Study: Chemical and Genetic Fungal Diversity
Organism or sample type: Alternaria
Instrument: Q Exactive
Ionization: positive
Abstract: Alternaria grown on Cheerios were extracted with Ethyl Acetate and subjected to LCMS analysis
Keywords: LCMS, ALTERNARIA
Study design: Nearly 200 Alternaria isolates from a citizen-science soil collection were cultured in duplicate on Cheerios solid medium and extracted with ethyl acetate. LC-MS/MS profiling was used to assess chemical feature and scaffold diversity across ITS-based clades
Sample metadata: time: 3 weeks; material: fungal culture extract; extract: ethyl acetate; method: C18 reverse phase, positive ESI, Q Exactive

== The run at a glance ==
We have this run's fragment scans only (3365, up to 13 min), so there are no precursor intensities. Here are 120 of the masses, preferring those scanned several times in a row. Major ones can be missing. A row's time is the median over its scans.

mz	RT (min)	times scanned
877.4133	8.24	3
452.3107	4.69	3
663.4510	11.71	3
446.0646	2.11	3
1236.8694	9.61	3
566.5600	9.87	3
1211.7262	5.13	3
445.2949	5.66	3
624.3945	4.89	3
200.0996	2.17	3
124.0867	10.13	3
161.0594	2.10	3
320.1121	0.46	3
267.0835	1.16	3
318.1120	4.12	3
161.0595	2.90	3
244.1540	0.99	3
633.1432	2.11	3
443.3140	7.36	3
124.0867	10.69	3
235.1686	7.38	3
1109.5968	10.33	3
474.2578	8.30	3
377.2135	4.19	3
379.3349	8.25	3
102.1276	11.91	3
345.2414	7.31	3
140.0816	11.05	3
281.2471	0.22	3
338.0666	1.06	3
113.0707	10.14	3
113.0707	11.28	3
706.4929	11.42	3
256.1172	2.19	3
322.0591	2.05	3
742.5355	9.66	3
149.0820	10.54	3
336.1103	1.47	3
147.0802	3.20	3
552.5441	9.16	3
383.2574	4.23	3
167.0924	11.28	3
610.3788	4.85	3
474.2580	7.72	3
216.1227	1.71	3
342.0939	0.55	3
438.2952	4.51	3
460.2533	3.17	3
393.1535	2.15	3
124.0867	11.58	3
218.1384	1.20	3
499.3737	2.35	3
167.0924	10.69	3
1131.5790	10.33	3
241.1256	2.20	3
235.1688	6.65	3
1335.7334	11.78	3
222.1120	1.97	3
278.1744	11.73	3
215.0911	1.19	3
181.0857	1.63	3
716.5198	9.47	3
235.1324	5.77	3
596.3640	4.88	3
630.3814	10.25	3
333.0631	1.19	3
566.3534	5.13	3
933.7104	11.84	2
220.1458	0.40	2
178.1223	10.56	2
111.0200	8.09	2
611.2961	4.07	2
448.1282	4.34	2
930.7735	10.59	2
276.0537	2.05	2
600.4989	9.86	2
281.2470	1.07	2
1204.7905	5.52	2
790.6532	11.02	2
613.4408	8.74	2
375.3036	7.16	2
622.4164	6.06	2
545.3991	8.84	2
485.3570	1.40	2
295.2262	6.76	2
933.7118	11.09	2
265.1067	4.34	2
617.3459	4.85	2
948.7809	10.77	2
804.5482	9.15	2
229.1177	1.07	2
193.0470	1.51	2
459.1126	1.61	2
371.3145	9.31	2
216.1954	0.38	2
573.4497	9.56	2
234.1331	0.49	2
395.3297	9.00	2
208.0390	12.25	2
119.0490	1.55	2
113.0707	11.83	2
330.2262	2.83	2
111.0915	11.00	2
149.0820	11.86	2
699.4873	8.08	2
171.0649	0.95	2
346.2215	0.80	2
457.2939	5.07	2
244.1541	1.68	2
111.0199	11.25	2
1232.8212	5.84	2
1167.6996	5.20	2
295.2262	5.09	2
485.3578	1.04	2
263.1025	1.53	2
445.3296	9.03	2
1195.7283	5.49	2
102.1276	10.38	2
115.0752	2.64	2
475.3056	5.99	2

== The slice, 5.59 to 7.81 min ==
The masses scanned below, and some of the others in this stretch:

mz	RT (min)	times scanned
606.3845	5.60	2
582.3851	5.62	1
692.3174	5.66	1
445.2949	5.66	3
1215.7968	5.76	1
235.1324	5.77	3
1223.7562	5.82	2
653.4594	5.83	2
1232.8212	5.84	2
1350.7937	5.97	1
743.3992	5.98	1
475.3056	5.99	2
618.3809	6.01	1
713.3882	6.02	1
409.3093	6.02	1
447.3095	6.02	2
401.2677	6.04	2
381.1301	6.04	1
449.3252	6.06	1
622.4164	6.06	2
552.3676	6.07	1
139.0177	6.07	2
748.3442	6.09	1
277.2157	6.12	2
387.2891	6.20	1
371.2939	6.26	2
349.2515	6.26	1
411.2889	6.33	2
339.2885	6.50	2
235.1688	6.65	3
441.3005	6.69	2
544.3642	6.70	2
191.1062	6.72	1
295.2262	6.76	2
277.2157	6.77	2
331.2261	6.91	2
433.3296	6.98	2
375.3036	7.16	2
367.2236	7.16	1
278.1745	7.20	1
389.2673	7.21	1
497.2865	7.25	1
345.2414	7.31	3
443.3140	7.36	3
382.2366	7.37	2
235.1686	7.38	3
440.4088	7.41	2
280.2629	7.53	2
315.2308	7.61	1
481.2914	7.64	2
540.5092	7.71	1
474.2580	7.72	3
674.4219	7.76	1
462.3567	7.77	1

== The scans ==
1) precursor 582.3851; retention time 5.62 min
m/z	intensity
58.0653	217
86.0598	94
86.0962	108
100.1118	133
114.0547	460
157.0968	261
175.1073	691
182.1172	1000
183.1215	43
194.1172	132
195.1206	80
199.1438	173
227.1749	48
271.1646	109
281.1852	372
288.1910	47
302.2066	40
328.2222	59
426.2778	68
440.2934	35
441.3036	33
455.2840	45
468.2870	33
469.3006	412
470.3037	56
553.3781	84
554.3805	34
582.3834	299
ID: Ion C29H52N5O7+, likely [M+H]+ of C29H51N5O7; structure open. Confidence 0.99. Likely class: Peptidomimetics.
Annotated peaks: 58.0653 C3H8N+; 86.0598 C4H8NO+; 86.0962 C5H12N+; 100.1118 C6H14N+; 114.0547 C5H8NO2+; 157.0968 C7H13N2O2+; 175.1073 C7H15N2O3+; 182.1172 C10H16NO2+; 194.1172 C11H16NO2+; 199.1438 C10H19N2O2+; 227.1749 C12H23N2O2+; 271.1646 C13H23N2O4+; 281.1852 C15H25N2O3+; 288.1910 C13H26N3O4+; 328.2222 C16H30N3O4+; 455.2840 C22H39N4O6+; 469.3006 C23H41N4O6+; 582.3834 C29H52N5O7+ (precursor)

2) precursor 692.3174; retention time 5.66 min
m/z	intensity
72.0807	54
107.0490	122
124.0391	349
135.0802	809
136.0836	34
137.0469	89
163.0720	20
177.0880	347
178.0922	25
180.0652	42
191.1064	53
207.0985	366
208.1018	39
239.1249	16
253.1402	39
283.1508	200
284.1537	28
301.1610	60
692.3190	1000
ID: Small ions: 135.0802 C9H11O+, 124.0391 C6H6NO2+, 107.0490 C7H7O+, 72.0807 C4H10N+.

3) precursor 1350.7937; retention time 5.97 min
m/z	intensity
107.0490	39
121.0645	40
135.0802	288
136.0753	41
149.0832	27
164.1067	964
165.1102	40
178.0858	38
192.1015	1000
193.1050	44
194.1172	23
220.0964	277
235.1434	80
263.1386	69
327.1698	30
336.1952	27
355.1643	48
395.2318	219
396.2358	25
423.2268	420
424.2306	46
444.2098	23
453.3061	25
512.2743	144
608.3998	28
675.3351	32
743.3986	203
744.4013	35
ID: Small ions: 164.1067 C10H14NO+, 135.0802 C9H11O+.

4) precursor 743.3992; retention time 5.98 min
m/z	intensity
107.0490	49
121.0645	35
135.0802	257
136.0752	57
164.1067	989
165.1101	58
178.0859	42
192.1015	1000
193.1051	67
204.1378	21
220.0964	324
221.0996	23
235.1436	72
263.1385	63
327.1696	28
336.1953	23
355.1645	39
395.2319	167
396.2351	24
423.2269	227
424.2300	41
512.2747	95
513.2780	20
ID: Best ion formula, uncertain: C42H55N4O8+. Confidence 0.78.
Annotated peaks: 107.0490 C7H7O+; 135.0802 C9H11O+; 136.0752 C8H10NO+; 164.1067 C10H14NO+; 178.0859 C10H12NO2+; 192.1015 C11H14NO2+; 220.0964 C12H14NO3+; 235.1436 C13H19N2O2+; 263.1385 C14H19N2O3+; 395.2319 C24H31N2O3+; 423.2269 C25H31N2O4+; 512.2747 C28H38N3O6+

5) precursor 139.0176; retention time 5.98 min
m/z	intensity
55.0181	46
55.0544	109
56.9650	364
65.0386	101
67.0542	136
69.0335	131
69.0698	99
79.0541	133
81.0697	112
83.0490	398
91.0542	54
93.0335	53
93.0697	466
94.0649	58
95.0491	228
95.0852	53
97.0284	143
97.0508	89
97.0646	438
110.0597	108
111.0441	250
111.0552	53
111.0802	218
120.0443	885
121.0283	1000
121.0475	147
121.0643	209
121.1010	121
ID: Small ions: 65.0386 C5H5+, 55.0544 C4H7+.

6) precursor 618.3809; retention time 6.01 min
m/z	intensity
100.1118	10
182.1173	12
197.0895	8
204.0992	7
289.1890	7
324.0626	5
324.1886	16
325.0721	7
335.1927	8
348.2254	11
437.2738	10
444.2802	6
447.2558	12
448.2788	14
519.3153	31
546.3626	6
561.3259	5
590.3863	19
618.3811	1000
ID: Ion C30H53N5NaO7+, likely [M+Na]+ of C30H53N5O7; structure open. A better scan would help confirm this. Confidence 0.73.
Chance of each structure for C30H53N5O7 [M+Na]+: 0.13 Isariin B, CCCCCCC1CC(=O)NCC(=O)NC(C(C)C)C(=O)NC(CC(C)C)C(=O)NC(C)C(=O)NC(C(C)C)C(=O)O1; 0.07 CCCCC(C)C1CC(=O)NCC(=O)NC(C(C)C)C(=O)NC(CC(C)C)C(=O)NC(C)C(=O)NC(C(C)C)C(=O)O1; 0.80 not listed
Annotated peaks: 100.1118 C6H14N+; 182.1173 C10H16NO2+; 197.0895 C7H14N2NaO3+; 204.0992 C10H15NNaO2+; 324.1886 C14H27N3NaO4+; 348.2254 C17H31N3NaO3+; 444.2802 C20H38N5O6+; 447.2558 C21H36N4NaO5+; 561.3259 C27H46N4NaO7+ loss of C3H7N; 590.3863 C29H53N5NaO6+ loss of CO; 618.3811 C30H53N5NaO7+ (precursor)

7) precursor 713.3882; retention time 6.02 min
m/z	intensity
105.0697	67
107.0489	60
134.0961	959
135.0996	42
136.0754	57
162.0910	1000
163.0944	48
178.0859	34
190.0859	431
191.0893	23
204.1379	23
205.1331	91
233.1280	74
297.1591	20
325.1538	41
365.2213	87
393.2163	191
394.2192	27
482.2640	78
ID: Best ion formula, uncertain: C41H53N4O7+. Confidence 0.56.
Annotated peaks: 105.0697 C8H9+; 107.0489 C7H7O+; 134.0961 C9H12N+; 136.0754 C8H10NO+; 162.0910 C10H12NO+; 190.0859 C11H12NO2+; 205.1331 C12H17N2O+; 233.1280 C13H17N2O2+; 325.1538 C19H21N2O3+; 365.2213 C23H29N2O2+; 393.2163 C24H29N2O3+; 482.2640 C27H36N3O5+

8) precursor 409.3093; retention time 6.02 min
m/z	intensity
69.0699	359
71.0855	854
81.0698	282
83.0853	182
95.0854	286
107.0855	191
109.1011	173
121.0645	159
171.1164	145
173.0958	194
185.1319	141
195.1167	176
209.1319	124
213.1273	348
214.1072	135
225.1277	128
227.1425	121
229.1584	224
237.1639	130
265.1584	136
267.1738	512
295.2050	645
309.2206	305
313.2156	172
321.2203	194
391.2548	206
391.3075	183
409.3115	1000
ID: Best ion formula, uncertain: C28H41O2+. A better scan would help confirm this. Confidence 0.79.
Annotated peaks: 69.0699 C5H9+; 71.0855 C5H11+; 81.0698 C6H9+; 83.0853 C6H11+; 95.0854 C7H11+; 107.0855 C8H11+; 109.1011 C8H13+; 121.0645 C8H9O+; 171.1164 C13H15+; 173.0958 C12H13O+; 185.1319 C14H17+; 195.1167 C15H15+; 209.1319 C16H17+; 213.1273 C15H17O+; 225.1277 C16H17O+; 227.1425 C16H19O+; 229.1584 C16H21O+; 237.1639 C18H21+; 265.1584 C19H21O+; 267.1738 C19H23O+; 295.2050 C21H27O+; 309.2206 C22H29O+; 313.2156 C21H29O2+ loss of C7H12; 321.2203 C23H29O+ loss of C5H12O; 409.3115 C28H41O2+ (precursor)

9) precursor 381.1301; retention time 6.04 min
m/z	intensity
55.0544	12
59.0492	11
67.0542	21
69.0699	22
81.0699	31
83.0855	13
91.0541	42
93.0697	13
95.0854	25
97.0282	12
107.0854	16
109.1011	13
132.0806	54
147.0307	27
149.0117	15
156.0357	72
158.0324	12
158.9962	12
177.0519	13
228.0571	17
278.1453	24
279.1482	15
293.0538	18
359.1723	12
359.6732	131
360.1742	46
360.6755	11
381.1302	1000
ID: Best ion formula, uncertain: C20H22NaO6+. A better scan would help confirm this.

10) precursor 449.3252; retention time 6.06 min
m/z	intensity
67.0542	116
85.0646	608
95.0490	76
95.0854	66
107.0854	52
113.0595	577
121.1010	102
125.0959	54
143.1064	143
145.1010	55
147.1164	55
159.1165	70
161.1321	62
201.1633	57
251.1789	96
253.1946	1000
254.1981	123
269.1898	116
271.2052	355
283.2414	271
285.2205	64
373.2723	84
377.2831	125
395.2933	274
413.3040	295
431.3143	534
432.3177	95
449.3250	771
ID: Best ion formula, uncertain: C27H45O5+. Confidence 0.59.
Annotated peaks: 67.0542 C5H7+; 85.0646 C5H9O+; 95.0490 C6H7O+; 95.0854 C7H11+; 107.0854 C8H11+; 113.0595 C6H9O2+; 121.1010 C9H13+; 125.0959 C8H13O+; 143.1064 C8H15O2+; 145.1010 C11H13+; 147.1164 C11H15+; 159.1165 C12H15+; 161.1321 C12H17+; 201.1633 C15H21+; 271.2052 C19H27O+; 283.2414 C21H31+; 285.2205 C20H29O+; 373.2723 C24H37O3+ loss of C3H8O2; 377.2831 C27H37O+; 395.2933 C27H39O2+ loss of 3 H2O; 413.3040 C27H41O3+ loss of 2 H2O; 431.3143 C27H43O4+ loss of H2O; 449.3250 C27H45O5+ (precursor)

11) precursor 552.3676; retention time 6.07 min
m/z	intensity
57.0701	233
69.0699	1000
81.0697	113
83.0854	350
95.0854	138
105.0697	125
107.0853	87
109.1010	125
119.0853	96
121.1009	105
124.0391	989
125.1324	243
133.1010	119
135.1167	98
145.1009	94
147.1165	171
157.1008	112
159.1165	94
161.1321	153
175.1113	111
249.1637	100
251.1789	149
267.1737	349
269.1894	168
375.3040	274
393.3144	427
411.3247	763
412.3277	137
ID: Tentative formulas, best first: C34H50NO5+, score 0.83. Assuming C34H50NO5+: fragment formulas: 411.3247 C28H43O2+, 393.3144 C28H41O+, 375.3040 C28H39+, 269.1894 C19H25O+, 267.1737 C19H23O+, 251.1789 C19H23+, 249.1637 C19H21+, 175.1113 C12H15O+, 161.1321 C12H17+, 159.1165 C12H15+, 157.1008 C12H13+, 147.1165 C11H15+, 145.1009 C11H13+, 135.1167 C10H15+, 133.1010 C10H13+, 125.1324 C9H17+, 124.0391 C6H6NO2+, 121.1009 C9H13+, 119.0853 C9H11+, 109.1010 C8H13+, 107.0853 C8H11+, 105.0697 C8H9+, 95.0854 C7H11+, 83.0854 C6H11+, 81.0697 C6H9+, 69.0699 C5H9+, 57.0701 C4H9+.

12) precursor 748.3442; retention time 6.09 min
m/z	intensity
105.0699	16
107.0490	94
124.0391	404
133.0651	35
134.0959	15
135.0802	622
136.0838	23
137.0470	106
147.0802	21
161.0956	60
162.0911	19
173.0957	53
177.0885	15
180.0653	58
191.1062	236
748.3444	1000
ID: Small ions: 135.0802 C9H11O+, 124.0391 C6H6NO2+, 107.0490 C7H7O+.

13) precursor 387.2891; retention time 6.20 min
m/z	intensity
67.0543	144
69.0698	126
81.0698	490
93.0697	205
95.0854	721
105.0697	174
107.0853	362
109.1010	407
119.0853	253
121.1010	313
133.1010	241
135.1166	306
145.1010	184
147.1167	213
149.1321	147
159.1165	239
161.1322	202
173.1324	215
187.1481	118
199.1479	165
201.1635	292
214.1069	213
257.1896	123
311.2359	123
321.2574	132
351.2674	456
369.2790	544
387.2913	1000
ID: Formula C25H38O3, ion [M+H]+. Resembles 9-acetyl-17-hydroxy-10,14-dimethyl-20-oxahexacyclo[11.9.0.0<2,10>.0<4,9>.0<14, 19>.0<19,21>]docosane (CC(=O)C12CCCCC1CC1C3CC4OC45CC(O)CCC5(C)C3CCC12C) but not peak for peak; possibly an isomer.
Annotated peaks: 67.0543 C5H7+; 81.0698 C6H9+; 93.0697 C7H9+; 95.0854 C7H11+; 105.0697 C8H9+; 107.0853 C8H11+; 109.1010 C8H13+; 119.0853 C9H11+; 121.1010 C9H13+; 133.1010 C10H13+; 135.1166 C10H15+; 145.1010 C11H13+; 147.1167 C11H15+; 149.1321 C11H17+; 159.1165 C12H15+; 161.1322 C12H17+; 173.1324 C13H17+; 187.1481 C14H19+; 199.1479 C15H19+; 201.1635 C15H21+; 351.2674 C25H35O+ loss of 2 H2O; 369.2790 C25H37O2+ loss of H2O; 387.2913 C25H39O3+ (precursor)

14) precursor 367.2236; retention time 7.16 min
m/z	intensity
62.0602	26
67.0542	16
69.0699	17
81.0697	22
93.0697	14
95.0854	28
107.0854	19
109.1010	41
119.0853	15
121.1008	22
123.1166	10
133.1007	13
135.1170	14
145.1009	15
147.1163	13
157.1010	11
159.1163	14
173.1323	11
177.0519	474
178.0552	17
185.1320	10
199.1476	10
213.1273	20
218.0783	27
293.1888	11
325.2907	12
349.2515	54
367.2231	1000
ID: Ion C22H32NaO3+, likely [M+Na]+ of C22H32O3; structure open. Confidence 0.92.
Chance of each structure for C22H32O3 [M+Na]+: 0.08 Tricycloalternarene 5b, COC1CCC2=C(CC3C(C(C)=CCC=C(C)C)CCC3(C)O2)C1=O; 0.04 Tricycloalternarene 4a, COC1CCC(=O)C2=C1OC1(C)CC=C(C(C)CCC=C(C)C)C1C2; 0.88 not listed
Annotated peaks: 81.0697 C6H9+; 95.0854 C7H11+; 107.0854 C8H11+; 109.1010 C8H13+; 121.1008 C9H13+; 177.0519 C8H10NaO3+; 213.1273 C15H17O+; 367.2231 C22H32NaO3+ (precursor)

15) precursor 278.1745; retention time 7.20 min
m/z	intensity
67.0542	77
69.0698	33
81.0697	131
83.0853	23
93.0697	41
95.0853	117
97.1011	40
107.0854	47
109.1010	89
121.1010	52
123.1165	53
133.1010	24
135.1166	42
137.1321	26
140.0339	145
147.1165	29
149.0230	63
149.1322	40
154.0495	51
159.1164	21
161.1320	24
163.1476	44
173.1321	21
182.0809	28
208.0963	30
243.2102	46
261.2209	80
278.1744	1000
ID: Ion C16H24NO3+, likely [M+H]+ of C16H23NO3; structure open. Confidence 0.98.
Chance of each structure for C16H23NO3 [M+H]+: 0.18 Cordypyridone B, C=CC1(C)CC(C)CC(C)C1c1c(O)ccn(O)c1=O; 0.08 CC1CC(C)C2c3c(ccn(O)c3=O)OC(C)C2(C)C1; 0.04 Asperpyridone A, COn1ccc2c(c1=O)C1C(C)CC(C)CC1C(C)O2; 0.04 Hypocrellutin A, CC1CC(C)C2c3c(ccn(O)c3=O)OC(C)(C1)C2C; 0.03 Methyl pyridoxatin, C=CC1CC(C)CC(C)C1c1c(O)ccn(OC)c1=O; 0.63 not listed
Annotated peaks: 67.0542 C5H7+; 69.0698 C5H9+; 81.0697 C6H9+; 83.0853 C6H11+; 93.0697 C7H9+; 95.0853 C7H11+; 97.1011 C7H13+; 107.0854 C8H11+; 109.1010 C8H13+; 121.1010 C9H13+; 123.1165 C9H15+; 133.1010 C10H13+; 135.1166 C10H15+; 137.1321 C10H17+; 140.0339 C6H6NO3+; 147.1165 C11H15+; 149.0230 C8H5O3+; 149.1322 C11H17+; 154.0495 C7H8NO3+; 159.1164 C12H15+; 161.1320 C12H17+; 163.1476 C12H19+; 173.1321 C13H17+; 182.0809 C9H12NO3+ loss of C7H12; 208.0963 C11H14NO3+ loss of C5H10; 278.1744 C16H24NO3+ (precursor)

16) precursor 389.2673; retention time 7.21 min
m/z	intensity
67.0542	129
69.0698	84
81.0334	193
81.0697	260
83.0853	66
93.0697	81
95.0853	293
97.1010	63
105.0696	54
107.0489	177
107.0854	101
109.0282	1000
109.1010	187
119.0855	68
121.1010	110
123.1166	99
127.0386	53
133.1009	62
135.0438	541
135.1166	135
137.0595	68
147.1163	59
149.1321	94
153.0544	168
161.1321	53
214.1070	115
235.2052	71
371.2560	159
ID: Composition C24H37O4+; not identified further. Confidence 0.99.
Annotated peaks: 67.0542 C5H7+; 69.0698 C5H9+; 81.0334 C5H5O+; 81.0697 C6H9+; 83.0853 C6H11+; 93.0697 C7H9+; 95.0853 C7H11+; 97.1010 C7H13+; 105.0696 C8H9+; 107.0489 C7H7O+; 107.0854 C8H11+; 109.0282 C6H5O2+; 109.1010 C8H13+; 119.0855 C9H11+; 121.1010 C9H13+; 123.1166 C9H15+; 127.0386 C6H7O3+; 133.1009 C10H13+; 135.0438 C8H7O2+; 135.1166 C10H15+; 137.0595 C8H9O2+; 147.1163 C11H15+; 149.1321 C11H17+; 153.0544 C8H9O3+; 161.1321 C12H17+; 235.2052 C16H27O+; 371.2560 C24H35O3+ loss of H2O

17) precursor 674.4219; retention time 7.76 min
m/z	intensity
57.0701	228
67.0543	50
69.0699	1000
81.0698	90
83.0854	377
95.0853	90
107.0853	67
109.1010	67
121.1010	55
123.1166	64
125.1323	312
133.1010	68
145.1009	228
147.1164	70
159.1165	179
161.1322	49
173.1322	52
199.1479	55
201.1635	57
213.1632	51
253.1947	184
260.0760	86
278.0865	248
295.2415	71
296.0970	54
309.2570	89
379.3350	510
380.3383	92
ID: Tentative formulas, best first: C36H61NNaO9+, score 0.29. Small ions: 173.1322 C13H17+, 159.1165 C12H15+, 147.1164 C11H15+, 145.1009 C11H13+, 133.1010 C10H13+, 125.1323 C9H17+, 123.1166 C9H15+, 121.1010 C9H13+, 109.1010 C8H13+, 107.0853 C8H11+, 95.0853 C7H11+, 83.0854 C6H11+, 81.0698 C6H9+, 69.0699 C5H9+, 67.0543 C5H7+, 57.0701 C4H9+.

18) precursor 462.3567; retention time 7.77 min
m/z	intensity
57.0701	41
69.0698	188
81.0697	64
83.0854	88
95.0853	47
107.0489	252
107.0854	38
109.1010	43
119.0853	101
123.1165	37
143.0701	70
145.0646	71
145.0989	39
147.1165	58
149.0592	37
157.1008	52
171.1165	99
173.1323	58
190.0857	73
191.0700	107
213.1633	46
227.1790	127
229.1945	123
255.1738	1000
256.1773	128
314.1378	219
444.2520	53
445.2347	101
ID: Best ion formula, uncertain: C28H48NO4+. A better scan would help confirm this. Much of the strong signal is not assigned to this ion.

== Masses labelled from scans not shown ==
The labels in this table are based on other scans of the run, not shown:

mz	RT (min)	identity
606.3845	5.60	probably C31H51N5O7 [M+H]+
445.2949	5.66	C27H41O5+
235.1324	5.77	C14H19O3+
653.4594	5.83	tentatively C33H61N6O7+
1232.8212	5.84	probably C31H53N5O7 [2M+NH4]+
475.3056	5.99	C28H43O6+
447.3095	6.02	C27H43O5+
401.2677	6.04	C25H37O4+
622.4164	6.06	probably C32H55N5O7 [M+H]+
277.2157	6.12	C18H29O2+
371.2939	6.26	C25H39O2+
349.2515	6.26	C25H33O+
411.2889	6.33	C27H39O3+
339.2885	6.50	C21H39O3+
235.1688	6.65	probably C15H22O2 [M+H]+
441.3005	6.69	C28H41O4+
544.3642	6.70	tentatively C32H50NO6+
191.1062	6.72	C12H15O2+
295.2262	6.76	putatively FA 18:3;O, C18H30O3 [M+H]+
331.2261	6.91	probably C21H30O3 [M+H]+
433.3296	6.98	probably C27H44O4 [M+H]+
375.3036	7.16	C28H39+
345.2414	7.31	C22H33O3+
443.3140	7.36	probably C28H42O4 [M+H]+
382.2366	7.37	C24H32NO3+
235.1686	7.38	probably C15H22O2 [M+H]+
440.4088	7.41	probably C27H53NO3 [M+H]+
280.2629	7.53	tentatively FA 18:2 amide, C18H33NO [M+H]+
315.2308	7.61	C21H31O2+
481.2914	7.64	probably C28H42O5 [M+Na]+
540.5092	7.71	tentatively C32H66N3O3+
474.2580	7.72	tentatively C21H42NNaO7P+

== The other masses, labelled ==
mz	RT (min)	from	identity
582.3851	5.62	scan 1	probably C29H51N5O7 [M+H]+
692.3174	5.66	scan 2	unassigned
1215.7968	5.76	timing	probably [2M+H]+ of the molecule that gives 1232.8212 (C31H53N5O7)
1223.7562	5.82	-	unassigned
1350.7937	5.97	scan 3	unassigned
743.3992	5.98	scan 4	tentatively C42H55N4O8+
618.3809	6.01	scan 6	probably C30H53N5O7 [M+Na]+
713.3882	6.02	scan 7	tentatively C41H53N4O7+
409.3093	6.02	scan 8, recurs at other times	tentatively C28H41O2+ (perhaps background, or a peak's tail)
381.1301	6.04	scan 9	tentatively C20H22NaO6+
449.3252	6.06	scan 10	tentatively C27H45O5+
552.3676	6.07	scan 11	unassigned
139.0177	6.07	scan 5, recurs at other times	unassigned (perhaps background, or a peak's tail)
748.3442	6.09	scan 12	unassigned
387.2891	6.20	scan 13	tentatively 9-acetyl-17-hydroxy-10,14-dimethyl-20-oxahexacyclo[11.9.0.0<2,10>.0<4,9>.0<14, 19>.0<19,21>]docosane or an isomer, C25H38O3 [M+H]+
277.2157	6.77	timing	probably [M+H-H2O]+ of the molecule that gives 295.2262 (putatively FA 18:3;O)
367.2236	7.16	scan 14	probably C22H32O3 [M+Na]+
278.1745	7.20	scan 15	probably C16H23NO3 [M+H]+
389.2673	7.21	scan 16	C24H37O4+
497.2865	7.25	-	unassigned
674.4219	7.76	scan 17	unassigned
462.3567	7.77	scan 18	tentatively C28H48NO4+ (the spectrum may be mixed)

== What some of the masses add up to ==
- At 5.84 min, 2 masses probably come from one molecule, C31H53N5O7: 1232.8212 [2M+NH4]+ and 1215.7968 [2M+H]+.
- At 6.76 min, 2 masses probably come from one molecule, putatively FA 18:3;O (C18H30O3): 295.2262 [M+H]+ and 277.2157 [M+H-H2O]+.